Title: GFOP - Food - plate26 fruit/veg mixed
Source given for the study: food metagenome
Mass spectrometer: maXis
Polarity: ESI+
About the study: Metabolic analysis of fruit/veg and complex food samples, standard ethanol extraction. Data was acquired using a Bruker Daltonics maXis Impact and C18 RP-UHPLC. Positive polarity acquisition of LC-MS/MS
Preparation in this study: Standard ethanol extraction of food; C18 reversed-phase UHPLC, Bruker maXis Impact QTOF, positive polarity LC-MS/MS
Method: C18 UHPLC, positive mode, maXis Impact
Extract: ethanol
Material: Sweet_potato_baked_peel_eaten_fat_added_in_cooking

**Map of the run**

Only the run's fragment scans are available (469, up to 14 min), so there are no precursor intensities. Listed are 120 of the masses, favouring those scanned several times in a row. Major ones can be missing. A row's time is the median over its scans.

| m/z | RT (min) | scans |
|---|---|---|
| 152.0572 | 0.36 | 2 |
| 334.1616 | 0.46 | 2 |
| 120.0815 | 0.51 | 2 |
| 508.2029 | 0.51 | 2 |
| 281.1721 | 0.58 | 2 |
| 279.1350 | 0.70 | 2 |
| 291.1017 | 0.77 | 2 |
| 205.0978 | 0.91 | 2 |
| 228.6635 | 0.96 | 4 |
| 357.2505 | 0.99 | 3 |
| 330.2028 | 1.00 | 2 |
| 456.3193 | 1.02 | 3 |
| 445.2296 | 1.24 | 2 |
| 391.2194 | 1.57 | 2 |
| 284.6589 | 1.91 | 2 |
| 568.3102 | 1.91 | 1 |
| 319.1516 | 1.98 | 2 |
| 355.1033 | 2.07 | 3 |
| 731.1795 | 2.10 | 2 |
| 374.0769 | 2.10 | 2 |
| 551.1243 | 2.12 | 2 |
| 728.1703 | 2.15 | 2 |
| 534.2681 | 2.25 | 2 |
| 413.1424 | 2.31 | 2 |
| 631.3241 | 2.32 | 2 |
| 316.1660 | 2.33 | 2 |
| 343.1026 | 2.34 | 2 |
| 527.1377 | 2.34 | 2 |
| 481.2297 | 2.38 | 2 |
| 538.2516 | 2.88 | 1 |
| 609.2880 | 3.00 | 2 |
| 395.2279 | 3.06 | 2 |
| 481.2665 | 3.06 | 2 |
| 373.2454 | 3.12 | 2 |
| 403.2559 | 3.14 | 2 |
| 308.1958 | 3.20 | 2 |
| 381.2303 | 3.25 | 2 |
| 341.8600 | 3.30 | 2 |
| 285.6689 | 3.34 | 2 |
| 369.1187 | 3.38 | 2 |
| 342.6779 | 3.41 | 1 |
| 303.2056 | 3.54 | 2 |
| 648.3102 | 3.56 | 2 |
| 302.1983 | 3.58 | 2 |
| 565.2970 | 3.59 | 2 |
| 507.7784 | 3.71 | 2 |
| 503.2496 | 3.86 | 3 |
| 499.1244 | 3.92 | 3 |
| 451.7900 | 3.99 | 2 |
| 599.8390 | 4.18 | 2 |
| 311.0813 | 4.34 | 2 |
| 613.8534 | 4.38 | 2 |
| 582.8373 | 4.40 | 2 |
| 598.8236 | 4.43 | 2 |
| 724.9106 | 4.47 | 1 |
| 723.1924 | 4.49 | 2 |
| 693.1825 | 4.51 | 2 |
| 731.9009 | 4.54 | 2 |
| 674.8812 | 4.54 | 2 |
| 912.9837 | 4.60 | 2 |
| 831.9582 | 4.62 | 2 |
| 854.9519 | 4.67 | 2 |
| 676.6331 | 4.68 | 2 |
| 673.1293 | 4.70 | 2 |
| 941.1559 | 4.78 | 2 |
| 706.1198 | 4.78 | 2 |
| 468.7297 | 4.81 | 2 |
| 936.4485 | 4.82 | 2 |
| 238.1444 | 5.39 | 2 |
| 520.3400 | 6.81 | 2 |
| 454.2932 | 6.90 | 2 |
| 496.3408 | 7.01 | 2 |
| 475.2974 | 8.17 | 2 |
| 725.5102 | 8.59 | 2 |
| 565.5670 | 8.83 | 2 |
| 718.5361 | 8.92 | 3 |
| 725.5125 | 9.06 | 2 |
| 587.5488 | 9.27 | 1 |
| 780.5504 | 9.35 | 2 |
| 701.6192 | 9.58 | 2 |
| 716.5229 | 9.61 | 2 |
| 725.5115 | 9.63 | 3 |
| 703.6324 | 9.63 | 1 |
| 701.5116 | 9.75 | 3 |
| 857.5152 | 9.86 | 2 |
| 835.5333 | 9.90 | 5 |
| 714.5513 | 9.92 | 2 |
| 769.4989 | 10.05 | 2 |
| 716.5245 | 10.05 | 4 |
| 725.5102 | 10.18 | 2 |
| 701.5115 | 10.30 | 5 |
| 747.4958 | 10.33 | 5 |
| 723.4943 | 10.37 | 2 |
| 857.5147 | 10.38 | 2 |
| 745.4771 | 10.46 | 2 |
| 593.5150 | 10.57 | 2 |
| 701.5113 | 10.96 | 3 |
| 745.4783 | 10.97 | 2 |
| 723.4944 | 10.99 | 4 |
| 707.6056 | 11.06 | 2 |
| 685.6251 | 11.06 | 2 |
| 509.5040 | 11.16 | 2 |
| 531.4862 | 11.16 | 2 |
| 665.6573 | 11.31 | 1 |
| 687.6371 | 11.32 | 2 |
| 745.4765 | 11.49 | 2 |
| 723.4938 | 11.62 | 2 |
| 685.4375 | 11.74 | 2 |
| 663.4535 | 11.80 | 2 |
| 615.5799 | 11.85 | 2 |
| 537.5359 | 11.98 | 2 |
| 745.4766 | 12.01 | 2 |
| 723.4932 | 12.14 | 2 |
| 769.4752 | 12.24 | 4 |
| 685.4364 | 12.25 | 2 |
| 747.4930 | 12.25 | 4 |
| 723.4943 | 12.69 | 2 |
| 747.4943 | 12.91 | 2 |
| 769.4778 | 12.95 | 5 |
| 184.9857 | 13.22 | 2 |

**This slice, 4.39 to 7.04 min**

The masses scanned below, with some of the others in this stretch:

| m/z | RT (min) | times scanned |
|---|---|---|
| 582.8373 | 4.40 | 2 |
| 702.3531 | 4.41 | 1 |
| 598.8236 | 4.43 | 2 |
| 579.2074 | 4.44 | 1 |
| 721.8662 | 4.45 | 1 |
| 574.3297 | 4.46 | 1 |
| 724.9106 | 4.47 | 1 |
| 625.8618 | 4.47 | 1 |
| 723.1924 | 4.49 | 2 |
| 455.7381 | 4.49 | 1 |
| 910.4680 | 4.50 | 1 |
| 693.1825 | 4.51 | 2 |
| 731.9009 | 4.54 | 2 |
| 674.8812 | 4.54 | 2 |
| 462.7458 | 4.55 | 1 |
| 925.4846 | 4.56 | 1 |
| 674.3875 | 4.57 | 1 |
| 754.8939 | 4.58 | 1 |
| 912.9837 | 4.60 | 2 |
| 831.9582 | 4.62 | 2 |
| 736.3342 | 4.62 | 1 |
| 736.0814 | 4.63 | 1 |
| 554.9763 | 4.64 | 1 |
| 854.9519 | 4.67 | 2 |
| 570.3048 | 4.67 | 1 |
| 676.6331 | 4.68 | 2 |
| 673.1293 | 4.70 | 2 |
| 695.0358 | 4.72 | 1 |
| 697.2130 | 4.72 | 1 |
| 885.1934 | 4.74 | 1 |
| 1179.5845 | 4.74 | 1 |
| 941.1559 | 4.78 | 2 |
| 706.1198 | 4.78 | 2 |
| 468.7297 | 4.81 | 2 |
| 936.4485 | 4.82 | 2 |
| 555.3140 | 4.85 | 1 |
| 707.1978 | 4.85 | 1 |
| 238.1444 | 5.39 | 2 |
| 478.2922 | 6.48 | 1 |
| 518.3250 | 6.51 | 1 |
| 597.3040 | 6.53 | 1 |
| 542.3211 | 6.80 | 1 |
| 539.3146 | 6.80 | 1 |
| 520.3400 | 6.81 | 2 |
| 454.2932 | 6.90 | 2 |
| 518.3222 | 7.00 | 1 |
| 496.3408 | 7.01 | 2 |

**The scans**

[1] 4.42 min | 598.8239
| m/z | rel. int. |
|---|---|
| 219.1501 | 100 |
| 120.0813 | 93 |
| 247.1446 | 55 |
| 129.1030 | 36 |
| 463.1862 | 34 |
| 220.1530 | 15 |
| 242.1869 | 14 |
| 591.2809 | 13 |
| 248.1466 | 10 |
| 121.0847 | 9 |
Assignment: Low-mass fragments fit 129.1030 C6H13N2O+, 120.0813 C8H10N+. Often a marker: 120.0813 (phenylalanine immonium); isomers are possible.

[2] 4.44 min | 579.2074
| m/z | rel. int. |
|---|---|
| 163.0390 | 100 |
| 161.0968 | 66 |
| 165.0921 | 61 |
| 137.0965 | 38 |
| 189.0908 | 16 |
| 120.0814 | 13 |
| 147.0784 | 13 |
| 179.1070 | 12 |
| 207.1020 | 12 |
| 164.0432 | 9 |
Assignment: Low-mass fragments fit 120.0814 C8H10N+.

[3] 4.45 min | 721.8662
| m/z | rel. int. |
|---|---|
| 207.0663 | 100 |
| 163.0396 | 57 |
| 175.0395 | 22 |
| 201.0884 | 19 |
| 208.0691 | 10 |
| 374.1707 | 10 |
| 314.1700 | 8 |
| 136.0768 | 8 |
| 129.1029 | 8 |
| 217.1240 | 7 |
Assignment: Low-mass fragments fit 136.0768 C8H10NO+, 129.1029 C6H13N2O+.

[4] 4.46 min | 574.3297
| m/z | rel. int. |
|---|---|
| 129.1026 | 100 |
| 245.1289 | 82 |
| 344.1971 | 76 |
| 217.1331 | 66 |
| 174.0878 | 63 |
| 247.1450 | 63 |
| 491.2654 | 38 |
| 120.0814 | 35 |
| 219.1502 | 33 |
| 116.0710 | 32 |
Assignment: Low-mass fragments fit 174.0878 C6H12N3O3+, 120.0814 C8H10N+, 116.0710 C5H10NO2+. Often a marker: 120.0814 (phenylalanine immonium); isomers are possible.

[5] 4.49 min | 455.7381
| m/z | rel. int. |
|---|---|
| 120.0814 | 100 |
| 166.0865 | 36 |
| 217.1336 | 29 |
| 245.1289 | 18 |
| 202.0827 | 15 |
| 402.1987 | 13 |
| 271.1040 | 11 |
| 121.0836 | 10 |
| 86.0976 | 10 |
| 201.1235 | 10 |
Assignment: Low-mass fragments fit 120.0814 C8H10N+, 86.0976 C5H12N+. Often a marker: 120.0814 (phenylalanine immonium); isomers are possible.

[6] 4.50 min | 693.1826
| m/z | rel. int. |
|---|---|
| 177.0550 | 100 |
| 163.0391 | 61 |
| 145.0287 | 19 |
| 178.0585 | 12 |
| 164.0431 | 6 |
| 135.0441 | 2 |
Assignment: [M+H]+ of C35H32O15; a weak lead is COc1cc(C=CC(=O)OC2C(OC(=O)C=Cc3ccc(O)c(O)c3)CC(O)(C(=O)O)CC2OC(=O)C=Cc2ccc(O)c(O)c2)ccc1O or something close to it. (p = 0.53). Likely class: Organooxygen compounds.
Candidates for C35H32O15 [M+H]+, with the chance of each:
COc1cc(C=CC(=O)OC2C(OC(=O)C=Cc3ccc(O)c(O)c3)CC(O)(C(=O)O)CC2OC(=O)C=Cc2ccc(O)c(O)c2)ccc1O 0.36
COc1cc(C=CC(=O)OC2CC(O)(C(=O)O)CC(OC(=O)C=Cc3ccc(O)c(O)c3)C2OC(=O)C=Cc2ccc(O)c(O)c2)ccc1O (in silico) 0.09
something else 0.55
Fragment ions:
m/z 145.0287 C9H5O2+
m/z 163.0391 C9H7O3+
m/z 177.0550 C10H9O3+

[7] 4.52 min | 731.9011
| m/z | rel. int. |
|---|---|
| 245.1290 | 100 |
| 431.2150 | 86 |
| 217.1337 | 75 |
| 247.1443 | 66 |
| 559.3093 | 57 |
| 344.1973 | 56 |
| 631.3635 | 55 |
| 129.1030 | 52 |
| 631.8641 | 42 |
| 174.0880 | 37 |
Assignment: Low-mass fragments fit 174.0880 C6H12N3O3+, 129.1030 C6H13N2O+.

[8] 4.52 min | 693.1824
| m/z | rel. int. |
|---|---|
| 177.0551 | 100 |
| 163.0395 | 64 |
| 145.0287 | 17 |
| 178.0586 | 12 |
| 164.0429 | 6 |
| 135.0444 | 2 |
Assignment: [M+H]+ of C35H32O15; a weak lead is COc1cc(C=CC(=O)OC2C(OC(=O)C=Cc3ccc(O)c(O)c3)CC(O)(C(=O)O)CC2OC(=O)C=Cc2ccc(O)c(O)c2)ccc1O or something close to it. (p = 0.53). Likely class: Organooxygen compounds.
Candidates for C35H32O15 [M+H]+, with the chance of each:
COc1cc(C=CC(=O)OC2C(OC(=O)C=Cc3ccc(O)c(O)c3)CC(O)(C(=O)O)CC2OC(=O)C=Cc2ccc(O)c(O)c2)ccc1O 0.36
COc1cc(C=CC(=O)OC2CC(O)(C(=O)O)CC(OC(=O)C=Cc3ccc(O)c(O)c3)C2OC(=O)C=Cc2ccc(O)c(O)c2)ccc1O (in silico) 0.09
something else 0.55
Fragment ions:
m/z 145.0287 C9H5O2+
m/z 163.0395 C9H7O3+
m/z 177.0551 C10H9O3+

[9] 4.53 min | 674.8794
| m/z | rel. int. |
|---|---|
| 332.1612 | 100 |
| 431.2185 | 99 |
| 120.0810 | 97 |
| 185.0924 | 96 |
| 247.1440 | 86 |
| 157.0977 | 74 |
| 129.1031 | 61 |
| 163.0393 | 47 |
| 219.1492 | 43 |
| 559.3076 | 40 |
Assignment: Low-mass fragments fit 129.1031 C6H13N2O+, 120.0810 C8H10N+. Often a marker: 120.0810 (phenylalanine immonium); isomers are possible.

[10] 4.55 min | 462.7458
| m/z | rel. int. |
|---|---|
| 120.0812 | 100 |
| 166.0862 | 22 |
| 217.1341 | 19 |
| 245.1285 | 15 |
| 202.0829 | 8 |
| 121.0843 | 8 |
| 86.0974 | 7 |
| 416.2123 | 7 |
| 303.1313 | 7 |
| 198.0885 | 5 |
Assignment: Low-mass fragments fit 120.0812 C8H10N+, 86.0974 C5H12N+. Often a marker: 120.0812 (phenylalanine immonium); isomers are possible.

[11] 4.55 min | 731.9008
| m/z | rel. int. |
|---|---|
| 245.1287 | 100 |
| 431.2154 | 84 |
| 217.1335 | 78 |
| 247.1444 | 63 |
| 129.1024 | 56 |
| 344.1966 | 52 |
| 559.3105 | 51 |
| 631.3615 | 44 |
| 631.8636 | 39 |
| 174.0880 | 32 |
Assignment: Low-mass fragments fit 174.0880 C6H12N3O3+.

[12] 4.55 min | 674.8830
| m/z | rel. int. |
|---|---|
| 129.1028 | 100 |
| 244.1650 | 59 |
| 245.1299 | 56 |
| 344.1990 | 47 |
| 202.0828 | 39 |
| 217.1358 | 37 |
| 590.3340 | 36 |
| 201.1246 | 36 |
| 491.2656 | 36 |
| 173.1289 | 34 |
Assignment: Low-mass fragments fit 129.1028 C6H13N2O+.

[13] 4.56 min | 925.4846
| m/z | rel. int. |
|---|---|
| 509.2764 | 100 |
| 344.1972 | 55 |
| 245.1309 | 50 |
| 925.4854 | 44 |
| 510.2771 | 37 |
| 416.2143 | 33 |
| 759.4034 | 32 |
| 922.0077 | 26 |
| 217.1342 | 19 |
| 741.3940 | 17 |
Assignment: Best ion formula, uncertain: C49H65N8O10+. (p = 0.54).
Fragment ions:
m/z 217.1342 C13H17N2O+
m/z 925.4854 C49H65N8O10+ (precursor)

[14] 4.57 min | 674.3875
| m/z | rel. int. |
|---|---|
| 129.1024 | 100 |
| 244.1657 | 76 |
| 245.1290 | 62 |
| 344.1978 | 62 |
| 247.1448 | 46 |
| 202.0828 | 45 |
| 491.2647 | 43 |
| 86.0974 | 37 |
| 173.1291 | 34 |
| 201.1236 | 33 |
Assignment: Low-mass fragments fit 86.0974 C5H12N+. Often a marker: 86.0974 (leucine or isoleucine immonium); isomers are possible.

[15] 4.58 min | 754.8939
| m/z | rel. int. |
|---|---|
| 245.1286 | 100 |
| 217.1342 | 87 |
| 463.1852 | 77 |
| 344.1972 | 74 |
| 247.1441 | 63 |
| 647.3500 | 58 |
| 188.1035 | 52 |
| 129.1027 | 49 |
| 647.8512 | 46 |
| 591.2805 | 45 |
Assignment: No confident match or formula.

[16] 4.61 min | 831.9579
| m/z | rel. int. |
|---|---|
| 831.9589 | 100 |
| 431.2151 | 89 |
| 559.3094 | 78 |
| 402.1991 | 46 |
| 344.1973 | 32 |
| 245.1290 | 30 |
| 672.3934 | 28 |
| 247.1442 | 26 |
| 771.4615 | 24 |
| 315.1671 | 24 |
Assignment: No confident match or formula.

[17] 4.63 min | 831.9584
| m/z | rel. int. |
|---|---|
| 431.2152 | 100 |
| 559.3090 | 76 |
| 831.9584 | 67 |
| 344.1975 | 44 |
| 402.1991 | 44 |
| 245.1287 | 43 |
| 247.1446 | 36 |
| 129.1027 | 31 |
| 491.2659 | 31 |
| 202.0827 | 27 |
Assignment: Unknown.

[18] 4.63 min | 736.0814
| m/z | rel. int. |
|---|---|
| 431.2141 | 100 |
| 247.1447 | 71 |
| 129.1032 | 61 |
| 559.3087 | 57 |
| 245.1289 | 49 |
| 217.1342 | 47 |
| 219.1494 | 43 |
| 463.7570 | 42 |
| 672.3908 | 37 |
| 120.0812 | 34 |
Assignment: Low-mass fragments fit 129.1032 C6H13N2O+, 120.0812 C8H10N+. Often a marker: 120.0812 (phenylalanine immonium); isomers are possible.

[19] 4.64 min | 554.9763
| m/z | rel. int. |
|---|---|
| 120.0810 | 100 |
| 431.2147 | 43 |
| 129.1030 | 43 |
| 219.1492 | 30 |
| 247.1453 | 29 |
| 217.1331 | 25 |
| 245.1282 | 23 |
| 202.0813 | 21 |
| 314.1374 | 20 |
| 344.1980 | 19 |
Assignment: Low-mass fragments fit 129.1030 C6H13N2O+, 120.0810 C8H10N+. Often a marker: 120.0810 (phenylalanine immonium); isomers are possible.

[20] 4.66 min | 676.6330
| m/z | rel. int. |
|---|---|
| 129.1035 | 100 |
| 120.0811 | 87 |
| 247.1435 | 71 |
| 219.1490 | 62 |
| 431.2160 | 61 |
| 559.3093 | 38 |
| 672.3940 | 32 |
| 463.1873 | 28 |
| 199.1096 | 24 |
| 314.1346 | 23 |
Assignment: Low-mass fragments fit 129.1035 C6H13N2O+, 120.0811 C8H10N+. Often a marker: 120.0811 (phenylalanine immonium); isomers are possible.

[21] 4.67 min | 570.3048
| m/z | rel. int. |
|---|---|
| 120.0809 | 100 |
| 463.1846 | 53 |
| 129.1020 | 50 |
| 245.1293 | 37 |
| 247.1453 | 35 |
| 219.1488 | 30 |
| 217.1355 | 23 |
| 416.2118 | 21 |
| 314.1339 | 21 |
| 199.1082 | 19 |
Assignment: Low-mass fragments fit 120.0809 C8H10N+. Often a marker: 120.0809 (phenylalanine immonium); isomers are possible.

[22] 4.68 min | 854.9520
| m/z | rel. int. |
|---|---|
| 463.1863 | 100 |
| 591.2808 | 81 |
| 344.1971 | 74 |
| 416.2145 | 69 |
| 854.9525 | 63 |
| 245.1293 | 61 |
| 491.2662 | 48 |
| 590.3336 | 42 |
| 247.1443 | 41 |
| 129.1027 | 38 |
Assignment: Not annotated.

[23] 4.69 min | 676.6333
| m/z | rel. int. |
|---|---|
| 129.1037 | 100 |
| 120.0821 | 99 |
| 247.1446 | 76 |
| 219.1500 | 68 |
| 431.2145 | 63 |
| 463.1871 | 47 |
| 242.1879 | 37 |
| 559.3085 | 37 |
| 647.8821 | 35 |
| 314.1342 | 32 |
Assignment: Low-mass fragments fit 120.0821 C8H10N+. Often a marker: 120.0821 (phenylalanine immonium); isomers are possible.

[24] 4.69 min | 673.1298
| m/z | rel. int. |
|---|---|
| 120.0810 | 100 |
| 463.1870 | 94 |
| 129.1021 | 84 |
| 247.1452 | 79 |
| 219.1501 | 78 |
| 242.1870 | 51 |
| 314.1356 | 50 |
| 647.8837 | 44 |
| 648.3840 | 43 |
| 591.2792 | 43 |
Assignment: Low-mass fragments fit 120.0810 C8H10N+. Often a marker: 120.0810 (phenylalanine immonium); isomers are possible.

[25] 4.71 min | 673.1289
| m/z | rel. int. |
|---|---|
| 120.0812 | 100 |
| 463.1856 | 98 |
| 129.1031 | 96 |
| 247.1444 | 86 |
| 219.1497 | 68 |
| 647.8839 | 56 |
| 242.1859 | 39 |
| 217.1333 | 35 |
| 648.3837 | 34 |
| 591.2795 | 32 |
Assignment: Low-mass fragments fit 129.1031 C6H13N2O+, 120.0812 C8H10N+. Often a marker: 120.0812 (phenylalanine immonium); isomers are possible.

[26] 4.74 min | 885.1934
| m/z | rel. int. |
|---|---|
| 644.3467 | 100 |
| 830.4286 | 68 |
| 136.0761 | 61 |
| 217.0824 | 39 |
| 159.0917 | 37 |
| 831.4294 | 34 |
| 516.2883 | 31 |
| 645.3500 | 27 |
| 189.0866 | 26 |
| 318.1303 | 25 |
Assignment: Low-mass fragments fit 159.0917 C10H11N2+. Often a marker: 159.0917 (tryptophan immonium); isomers are possible.

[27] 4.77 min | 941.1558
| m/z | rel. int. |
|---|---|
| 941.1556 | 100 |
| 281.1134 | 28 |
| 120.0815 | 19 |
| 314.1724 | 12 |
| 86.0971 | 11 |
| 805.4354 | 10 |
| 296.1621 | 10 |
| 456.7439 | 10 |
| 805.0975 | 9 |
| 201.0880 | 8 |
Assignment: Low-mass fragments fit 120.0815 C8H10N+, 86.0971 C5H12N+. Often a marker: 120.0815 (phenylalanine immonium), 86.0971 (leucine or isoleucine immonium); isomers are possible.

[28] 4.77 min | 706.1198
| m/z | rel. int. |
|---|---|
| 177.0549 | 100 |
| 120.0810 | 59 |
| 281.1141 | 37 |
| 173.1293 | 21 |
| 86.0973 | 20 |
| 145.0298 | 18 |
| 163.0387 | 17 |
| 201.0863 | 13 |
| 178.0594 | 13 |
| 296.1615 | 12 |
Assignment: Low-mass fragments fit 173.1293 C8H17N2O2+, 120.0810 C8H10N+, 86.0973 C5H12N+. Often a marker: 120.0810 (phenylalanine immonium), 86.0973 (leucine or isoleucine immonium); isomers are possible.

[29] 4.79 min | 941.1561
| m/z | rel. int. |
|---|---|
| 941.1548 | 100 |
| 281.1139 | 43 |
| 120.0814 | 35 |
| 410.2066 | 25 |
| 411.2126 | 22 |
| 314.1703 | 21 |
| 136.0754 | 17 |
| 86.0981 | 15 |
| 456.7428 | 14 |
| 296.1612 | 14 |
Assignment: Low-mass fragments fit 120.0814 C8H10N+. Often a marker: 120.0814 (phenylalanine immonium); isomers are possible.

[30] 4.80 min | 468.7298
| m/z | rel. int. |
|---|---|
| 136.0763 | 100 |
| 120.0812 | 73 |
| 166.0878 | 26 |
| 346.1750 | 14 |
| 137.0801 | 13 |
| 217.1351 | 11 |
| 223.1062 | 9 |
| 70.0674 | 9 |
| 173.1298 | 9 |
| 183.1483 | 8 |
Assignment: Low-mass fragments fit 166.0878 C9H12NO2+, 136.0763 C8H10NO+, 120.0812 C8H10N+. Often a marker: 136.0763 (tyrosine immonium), 120.0812 (phenylalanine immonium); isomers are possible.

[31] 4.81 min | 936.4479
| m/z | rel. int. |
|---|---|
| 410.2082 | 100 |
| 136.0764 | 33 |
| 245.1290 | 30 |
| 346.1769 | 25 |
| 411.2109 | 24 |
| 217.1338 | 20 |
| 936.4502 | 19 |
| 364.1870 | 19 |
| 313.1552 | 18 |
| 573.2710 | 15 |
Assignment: Low-mass fragments fit 136.0764 C8H10NO+. Often a marker: 136.0764 (tyrosine immonium); isomers are possible.

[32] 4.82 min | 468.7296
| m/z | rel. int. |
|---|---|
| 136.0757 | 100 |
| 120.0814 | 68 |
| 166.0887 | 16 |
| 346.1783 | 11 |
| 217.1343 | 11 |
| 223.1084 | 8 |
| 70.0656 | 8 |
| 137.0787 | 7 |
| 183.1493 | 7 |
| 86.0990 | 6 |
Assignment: Low-mass fragments fit 120.0814 C8H10N+, 70.0656 C4H8N+. Often a marker: 120.0814 (phenylalanine immonium); isomers are possible.

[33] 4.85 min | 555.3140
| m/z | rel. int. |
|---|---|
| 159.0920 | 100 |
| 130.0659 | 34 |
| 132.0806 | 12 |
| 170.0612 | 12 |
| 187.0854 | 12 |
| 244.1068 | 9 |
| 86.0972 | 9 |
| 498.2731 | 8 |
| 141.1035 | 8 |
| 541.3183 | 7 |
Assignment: Low-mass fragments fit 159.0920 C10H11N2+, 141.1035 C7H13N2O+, 132.0806 C9H10N+, 130.0659 C9H8N+, 86.0972 C5H12N+. Often a marker: 159.0920 (tryptophan immonium), 130.0659 (indole methylene); isomers are possible.

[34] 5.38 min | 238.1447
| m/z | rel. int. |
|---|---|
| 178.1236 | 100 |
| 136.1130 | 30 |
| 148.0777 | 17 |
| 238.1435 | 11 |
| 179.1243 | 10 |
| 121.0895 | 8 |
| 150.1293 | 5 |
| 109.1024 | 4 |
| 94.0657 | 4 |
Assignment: Ion C13H20NO3+, likely [M+H]+ of C13H19NO3; structure open. (p = 0.88).
Fragment ions:
m/z 94.0657 C6H8N+
m/z 109.1024 C8H13+
m/z 136.1130 C9H14N+
m/z 150.1293 C10H16N+
m/z 178.1236 C11H16NO+
m/z 238.1435 C13H20NO3+ (precursor)

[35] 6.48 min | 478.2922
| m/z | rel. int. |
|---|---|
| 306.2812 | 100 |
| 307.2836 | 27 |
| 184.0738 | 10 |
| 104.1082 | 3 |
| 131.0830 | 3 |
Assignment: [M+H]+ of C23H44NO7P; a weak lead is GP-NAE 18:2, CCCCCC=CCC=CCCCCCCCC(=O)NCCOP(=O)(O)OCC(O)CO or something close to it. (p = 0.58).
Fragment ions:
m/z 184.0738 C5H15NO4P+
m/z 306.2812 C20H36NO+

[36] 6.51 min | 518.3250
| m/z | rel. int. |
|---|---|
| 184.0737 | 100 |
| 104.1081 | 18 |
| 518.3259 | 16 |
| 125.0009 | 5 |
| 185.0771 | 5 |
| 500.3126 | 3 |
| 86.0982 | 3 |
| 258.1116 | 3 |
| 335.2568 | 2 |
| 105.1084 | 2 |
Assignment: lysophosphatidylcholine; LPC 18:3; C26H48NO7P; [M+H]+.
Fragment ions:
m/z 104.1081 C5H14NO+
m/z 125.0009 C2H6O4P+
m/z 184.0737 C5H15NO4P+
m/z 518.3259 C26H49NO7P+ (precursor)

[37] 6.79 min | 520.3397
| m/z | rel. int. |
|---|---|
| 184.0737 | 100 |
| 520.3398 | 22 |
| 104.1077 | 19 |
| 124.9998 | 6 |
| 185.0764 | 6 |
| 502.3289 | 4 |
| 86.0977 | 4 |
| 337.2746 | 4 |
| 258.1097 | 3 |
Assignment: [M+H]+ of LPC 18:2, C26H50NO7P (rule-based lipid annotation). The chain is known only by its carbons and double bonds.
Fragment ions:
m/z 104.1077 C5H14NO+
m/z 124.9998 C2H6O4P+
m/z 184.0737 C5H15NO4P+
m/z 520.3398 C26H51NO7P+ (precursor)

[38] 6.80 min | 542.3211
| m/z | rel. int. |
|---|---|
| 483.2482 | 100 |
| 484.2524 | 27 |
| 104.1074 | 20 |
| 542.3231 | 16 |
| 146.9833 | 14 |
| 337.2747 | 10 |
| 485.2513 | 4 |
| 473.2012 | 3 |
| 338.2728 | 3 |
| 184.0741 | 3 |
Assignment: Elutes with scan 37, and together they fit one molecule, C26H50NO7P, as [M+H]+ there and [M+Na]+ here. That would make the ion C26H50NNaO7P+.
Fragment ions:
m/z 104.1074 C5H14NO+
m/z 146.9833 C2H5NaO4P+
m/z 337.2747 C21H37O3+
m/z 483.2482 C23H41NaO7P+
m/z 542.3231 C26H50NNaO7P+ (precursor)

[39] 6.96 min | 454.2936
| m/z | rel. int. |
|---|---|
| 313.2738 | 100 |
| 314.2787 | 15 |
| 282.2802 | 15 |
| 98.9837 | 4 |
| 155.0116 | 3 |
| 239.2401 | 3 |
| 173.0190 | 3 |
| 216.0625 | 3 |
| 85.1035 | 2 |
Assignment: Lipid: LPE 16:0 (C21H44NO7P, [M+H]+).
Fragment ions:
m/z 282.2802 C18H36NO+
m/z 313.2738 C19H37O3+

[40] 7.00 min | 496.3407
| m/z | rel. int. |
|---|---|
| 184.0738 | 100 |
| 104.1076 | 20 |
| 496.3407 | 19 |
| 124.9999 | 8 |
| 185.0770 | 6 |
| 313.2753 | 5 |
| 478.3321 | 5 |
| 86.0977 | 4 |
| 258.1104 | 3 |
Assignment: [M+H]+ of LPC 16:0, C24H50NO7P (rule-based lipid annotation).
Fragment ions:
m/z 86.0977 C5H12N+
m/z 104.1076 C5H14NO+
m/z 124.9999 C2H6O4P+
m/z 184.0738 C5H15NO4P+
m/z 313.2753 C19H37O3+
m/z 478.3321 C24H49NO6P+
m/z 496.3407 C24H51NO7P+ (precursor)

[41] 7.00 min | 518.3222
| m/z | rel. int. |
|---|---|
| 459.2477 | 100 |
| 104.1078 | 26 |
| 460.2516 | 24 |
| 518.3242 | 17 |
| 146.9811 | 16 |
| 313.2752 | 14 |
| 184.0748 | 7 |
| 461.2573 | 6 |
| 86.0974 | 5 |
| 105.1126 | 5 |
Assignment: Comes out with scan 40, and the two masses fit one molecule, C24H50NO7P, as [M+H]+ there and [M+Na]+ here. The ion is then C24H50NNaO7P+.

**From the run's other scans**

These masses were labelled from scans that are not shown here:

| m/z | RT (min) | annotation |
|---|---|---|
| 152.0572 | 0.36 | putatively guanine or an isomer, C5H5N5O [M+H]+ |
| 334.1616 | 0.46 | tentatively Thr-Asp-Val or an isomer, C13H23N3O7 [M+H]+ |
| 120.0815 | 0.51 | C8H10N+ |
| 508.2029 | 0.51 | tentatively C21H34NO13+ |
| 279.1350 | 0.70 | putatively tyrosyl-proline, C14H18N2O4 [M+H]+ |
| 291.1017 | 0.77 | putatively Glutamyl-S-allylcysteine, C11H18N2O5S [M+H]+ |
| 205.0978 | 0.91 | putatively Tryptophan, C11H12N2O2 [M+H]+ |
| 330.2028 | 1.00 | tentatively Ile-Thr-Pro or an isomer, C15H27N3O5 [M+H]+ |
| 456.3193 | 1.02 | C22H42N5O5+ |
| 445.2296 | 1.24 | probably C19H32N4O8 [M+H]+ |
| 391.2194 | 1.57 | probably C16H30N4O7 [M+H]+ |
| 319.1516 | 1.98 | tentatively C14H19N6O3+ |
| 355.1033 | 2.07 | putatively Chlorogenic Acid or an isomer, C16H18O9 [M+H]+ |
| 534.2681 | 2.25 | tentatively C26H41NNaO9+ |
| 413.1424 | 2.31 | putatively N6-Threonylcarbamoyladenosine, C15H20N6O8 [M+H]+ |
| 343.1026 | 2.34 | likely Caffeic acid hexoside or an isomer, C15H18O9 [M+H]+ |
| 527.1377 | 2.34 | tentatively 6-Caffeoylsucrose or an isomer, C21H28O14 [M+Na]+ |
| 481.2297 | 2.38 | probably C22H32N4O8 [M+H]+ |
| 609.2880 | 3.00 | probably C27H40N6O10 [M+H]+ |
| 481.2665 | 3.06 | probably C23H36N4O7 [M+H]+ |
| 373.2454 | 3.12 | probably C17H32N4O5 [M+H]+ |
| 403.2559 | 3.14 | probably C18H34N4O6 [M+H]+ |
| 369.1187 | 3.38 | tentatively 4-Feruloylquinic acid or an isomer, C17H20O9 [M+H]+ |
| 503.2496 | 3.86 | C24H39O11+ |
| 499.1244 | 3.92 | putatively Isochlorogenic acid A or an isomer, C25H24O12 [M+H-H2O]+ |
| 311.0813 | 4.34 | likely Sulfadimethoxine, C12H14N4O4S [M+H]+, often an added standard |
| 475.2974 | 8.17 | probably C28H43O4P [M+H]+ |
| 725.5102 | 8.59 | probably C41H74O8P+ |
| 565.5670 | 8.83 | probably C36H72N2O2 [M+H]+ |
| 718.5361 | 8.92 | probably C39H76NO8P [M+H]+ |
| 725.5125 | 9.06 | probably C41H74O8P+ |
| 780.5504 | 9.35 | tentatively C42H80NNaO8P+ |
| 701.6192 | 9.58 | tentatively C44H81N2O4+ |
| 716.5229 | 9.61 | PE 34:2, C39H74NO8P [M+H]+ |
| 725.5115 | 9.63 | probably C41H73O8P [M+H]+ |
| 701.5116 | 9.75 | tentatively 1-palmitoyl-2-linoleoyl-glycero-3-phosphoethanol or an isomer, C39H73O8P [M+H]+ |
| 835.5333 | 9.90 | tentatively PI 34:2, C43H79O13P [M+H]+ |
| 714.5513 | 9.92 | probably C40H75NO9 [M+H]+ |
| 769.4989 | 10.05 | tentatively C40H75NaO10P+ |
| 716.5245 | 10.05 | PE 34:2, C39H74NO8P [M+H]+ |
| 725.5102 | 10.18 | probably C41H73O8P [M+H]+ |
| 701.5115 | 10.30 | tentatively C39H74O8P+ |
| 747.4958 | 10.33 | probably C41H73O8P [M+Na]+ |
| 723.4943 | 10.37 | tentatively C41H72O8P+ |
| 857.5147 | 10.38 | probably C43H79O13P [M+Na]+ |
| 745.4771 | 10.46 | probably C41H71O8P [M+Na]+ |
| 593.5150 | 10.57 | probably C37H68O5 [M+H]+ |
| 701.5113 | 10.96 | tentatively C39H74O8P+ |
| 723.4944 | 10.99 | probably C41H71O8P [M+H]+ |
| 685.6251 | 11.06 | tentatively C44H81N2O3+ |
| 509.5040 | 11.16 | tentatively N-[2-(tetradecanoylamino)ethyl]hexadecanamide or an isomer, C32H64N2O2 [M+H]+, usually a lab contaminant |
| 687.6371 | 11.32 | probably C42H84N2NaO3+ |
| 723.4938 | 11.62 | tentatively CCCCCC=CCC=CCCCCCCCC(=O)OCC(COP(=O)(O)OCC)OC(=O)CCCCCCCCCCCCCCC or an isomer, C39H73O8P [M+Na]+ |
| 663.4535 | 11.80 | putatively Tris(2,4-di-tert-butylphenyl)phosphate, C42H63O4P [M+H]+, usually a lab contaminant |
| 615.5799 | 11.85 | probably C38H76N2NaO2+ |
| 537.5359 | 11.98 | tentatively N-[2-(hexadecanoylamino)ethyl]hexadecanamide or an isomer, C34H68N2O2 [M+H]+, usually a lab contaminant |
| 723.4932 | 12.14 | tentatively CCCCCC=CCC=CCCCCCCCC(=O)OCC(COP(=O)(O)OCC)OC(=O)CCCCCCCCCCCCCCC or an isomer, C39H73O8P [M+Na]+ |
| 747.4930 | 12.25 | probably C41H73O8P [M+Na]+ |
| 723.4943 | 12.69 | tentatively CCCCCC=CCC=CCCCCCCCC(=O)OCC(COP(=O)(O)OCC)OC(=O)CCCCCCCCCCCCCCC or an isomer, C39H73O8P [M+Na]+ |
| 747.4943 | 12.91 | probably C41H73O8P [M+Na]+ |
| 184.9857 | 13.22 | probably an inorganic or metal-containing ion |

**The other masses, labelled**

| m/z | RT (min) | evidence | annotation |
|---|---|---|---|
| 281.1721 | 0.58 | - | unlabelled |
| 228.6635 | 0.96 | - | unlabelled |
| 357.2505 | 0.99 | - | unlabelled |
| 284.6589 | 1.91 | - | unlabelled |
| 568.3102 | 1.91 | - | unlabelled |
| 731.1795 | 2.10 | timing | probably [2M+Na]+ of the molecule that gives 355.1033 (putatively Chlorogenic Acid or an isomer) |
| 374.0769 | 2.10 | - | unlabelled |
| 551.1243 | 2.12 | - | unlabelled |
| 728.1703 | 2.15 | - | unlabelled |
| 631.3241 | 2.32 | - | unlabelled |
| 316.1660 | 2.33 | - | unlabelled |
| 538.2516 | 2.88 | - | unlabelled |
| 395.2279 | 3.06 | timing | probably [M+Na]+ of the molecule that gives 373.2454 (C17H32N4O5) |
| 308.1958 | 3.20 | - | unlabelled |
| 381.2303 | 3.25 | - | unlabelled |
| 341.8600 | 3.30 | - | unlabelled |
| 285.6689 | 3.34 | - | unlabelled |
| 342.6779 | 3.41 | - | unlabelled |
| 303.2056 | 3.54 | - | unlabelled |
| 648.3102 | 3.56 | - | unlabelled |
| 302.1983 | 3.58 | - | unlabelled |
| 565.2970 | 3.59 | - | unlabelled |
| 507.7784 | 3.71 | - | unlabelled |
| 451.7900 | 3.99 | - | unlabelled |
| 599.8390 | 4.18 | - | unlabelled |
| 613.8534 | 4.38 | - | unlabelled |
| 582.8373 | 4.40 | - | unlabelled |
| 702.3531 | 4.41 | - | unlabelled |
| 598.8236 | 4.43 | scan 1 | unlabelled |
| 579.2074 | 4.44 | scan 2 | unlabelled |
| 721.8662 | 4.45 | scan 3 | unlabelled |
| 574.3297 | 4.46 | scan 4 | unlabelled |
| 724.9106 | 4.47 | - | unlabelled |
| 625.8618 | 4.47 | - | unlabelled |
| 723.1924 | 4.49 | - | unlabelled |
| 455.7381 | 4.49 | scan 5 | unlabelled |
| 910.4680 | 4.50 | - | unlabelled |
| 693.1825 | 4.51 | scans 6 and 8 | tentatively COc1cc(C=CC(=O)OC2C(OC(=O)C=Cc3ccc(O)c(O)c3)CC(O)(C(=O)O)CC2OC(=O)C=Cc2ccc(O)c(O)c2)ccc1O or an isomer, C35H32O15 [M+H]+ |
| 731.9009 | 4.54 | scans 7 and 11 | unlabelled |
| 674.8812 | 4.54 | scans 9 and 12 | unlabelled |
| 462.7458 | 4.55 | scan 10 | unlabelled |
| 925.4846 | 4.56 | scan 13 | tentatively C49H65N8O10+ |
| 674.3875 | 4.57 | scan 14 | unlabelled |
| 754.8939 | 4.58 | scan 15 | unlabelled |
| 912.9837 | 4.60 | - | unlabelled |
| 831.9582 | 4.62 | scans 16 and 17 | unlabelled |
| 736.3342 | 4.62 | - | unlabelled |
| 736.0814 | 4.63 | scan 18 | unlabelled |
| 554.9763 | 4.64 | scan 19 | unlabelled |
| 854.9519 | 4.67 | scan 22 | unlabelled |
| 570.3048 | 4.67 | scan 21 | unlabelled |
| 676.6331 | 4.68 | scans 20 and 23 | unlabelled |
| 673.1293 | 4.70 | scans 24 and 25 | unlabelled |
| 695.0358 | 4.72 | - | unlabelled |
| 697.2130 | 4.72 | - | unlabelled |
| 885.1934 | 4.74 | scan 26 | unlabelled |
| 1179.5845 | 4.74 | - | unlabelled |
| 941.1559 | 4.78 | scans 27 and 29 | unlabelled |
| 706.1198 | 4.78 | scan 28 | unlabelled |
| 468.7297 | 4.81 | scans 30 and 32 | unlabelled |
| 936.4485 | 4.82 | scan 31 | unlabelled |
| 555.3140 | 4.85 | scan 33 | unlabelled |
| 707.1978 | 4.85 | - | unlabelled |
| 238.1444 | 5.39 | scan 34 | probably C13H19NO3 [M+H]+ |
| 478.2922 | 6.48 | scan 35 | tentatively GP-NAE 18:2 or an isomer, C23H44NO7P [M+H]+ |
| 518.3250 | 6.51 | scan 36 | LPC 18:3, C26H48NO7P [M+H]+ |
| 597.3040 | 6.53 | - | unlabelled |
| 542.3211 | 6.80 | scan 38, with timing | probably [M+Na]+ of the molecule that gives 520.3400 (LPC 18:2) |
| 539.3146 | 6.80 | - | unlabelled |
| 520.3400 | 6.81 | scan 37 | LPC 18:2, C26H50NO7P [M+H]+ |
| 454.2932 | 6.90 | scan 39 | LPE 16:0, C21H44NO7P [M+H]+ |
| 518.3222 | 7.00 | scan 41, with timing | probably [M+Na]+ of the molecule that gives 496.3408 (LPC 16:0) |
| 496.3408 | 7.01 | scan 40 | LPC 16:0, C24H50NO7P [M+H]+ |
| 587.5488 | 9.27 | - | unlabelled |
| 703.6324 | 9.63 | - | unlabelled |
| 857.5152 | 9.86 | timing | probably [M+Na]+ of the molecule that gives 835.5333 (tentatively PI 34:2) |
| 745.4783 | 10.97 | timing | probably [M+Na]+ of the molecule that gives 723.4944 (C41H71O8P) |
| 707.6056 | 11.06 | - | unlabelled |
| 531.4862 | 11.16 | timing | probably [M+Na]+ of the molecule that gives 509.5040 (C32H64N2O2), usually a lab contaminant |
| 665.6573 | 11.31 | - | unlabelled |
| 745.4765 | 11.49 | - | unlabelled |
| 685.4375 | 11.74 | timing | probably [M+Na]+ of the molecule that gives 663.4535 (putatively Tris(2,4-di-tert-butylphenyl)phosphate), usually a lab contaminant |
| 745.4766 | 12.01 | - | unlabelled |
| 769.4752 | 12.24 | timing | probably [M+2Na-H]+ of the molecule that gives 747.4930 (C41H73O8P) |
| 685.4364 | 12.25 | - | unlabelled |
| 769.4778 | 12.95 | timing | probably [M+2Na-H]+ of the molecule that gives 747.4943 (C41H73O8P) |

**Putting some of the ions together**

- At 2.07 min, 2 masses probably come from one molecule, putatively Chlorogenic Acid or an isomer (C16H18O9): 355.1033 [M+H]+ and 731.1795 [2M+Na]+.
- At 3.12 min, 2 masses probably come from one molecule, C17H32N4O5: 373.2454 [M+H]+ and 395.2279 [M+Na]+.
- At 6.81 min, 2 masses probably come from one molecule, LPC 18:2 (C26H50NO7P): 520.3400 [M+H]+ and 542.3211 [M+Na]+.
- At 7.01 min, 2 masses probably come from one molecule, LPC 16:0 (C24H50NO7P): 496.3408 [M+H]+ and 518.3222 [M+Na]+.
- At 9.90 min, 2 masses probably come from one molecule, tentatively PI 34:2 (C43H79O13P): 835.5333 [M+H]+ and 857.5152 [M+Na]+.
- At 10.99 min, 2 masses probably come from one molecule, C41H71O8P: 723.4944 [M+H]+ and 745.4783 [M+Na]+.
- At 11.16 min, 2 masses probably come from one molecule, tentatively N-[2-(tetradecanoylamino)ethyl]hexadecanamide or an isomer (C32H64N2O2), usually a lab contaminant: 509.5040 [M+H]+ and 531.4862 [M+Na]+.
- At 11.80 min, 2 masses probably come from one molecule, putatively Tris(2,4-di-tert-butylphenyl)phosphate (C42H63O4P), usually a lab contaminant: 663.4535 [M+H]+ and 685.4375 [M+Na]+.
- At 12.25 min, 2 masses probably come from one molecule, C41H73O8P: 747.4930 [M+Na]+ and 769.4752 [M+2Na-H]+.
- At 12.91 min, 2 masses probably come from one molecule, C41H73O8P: 747.4943 [M+Na]+ and 769.4778 [M+2Na-H]+.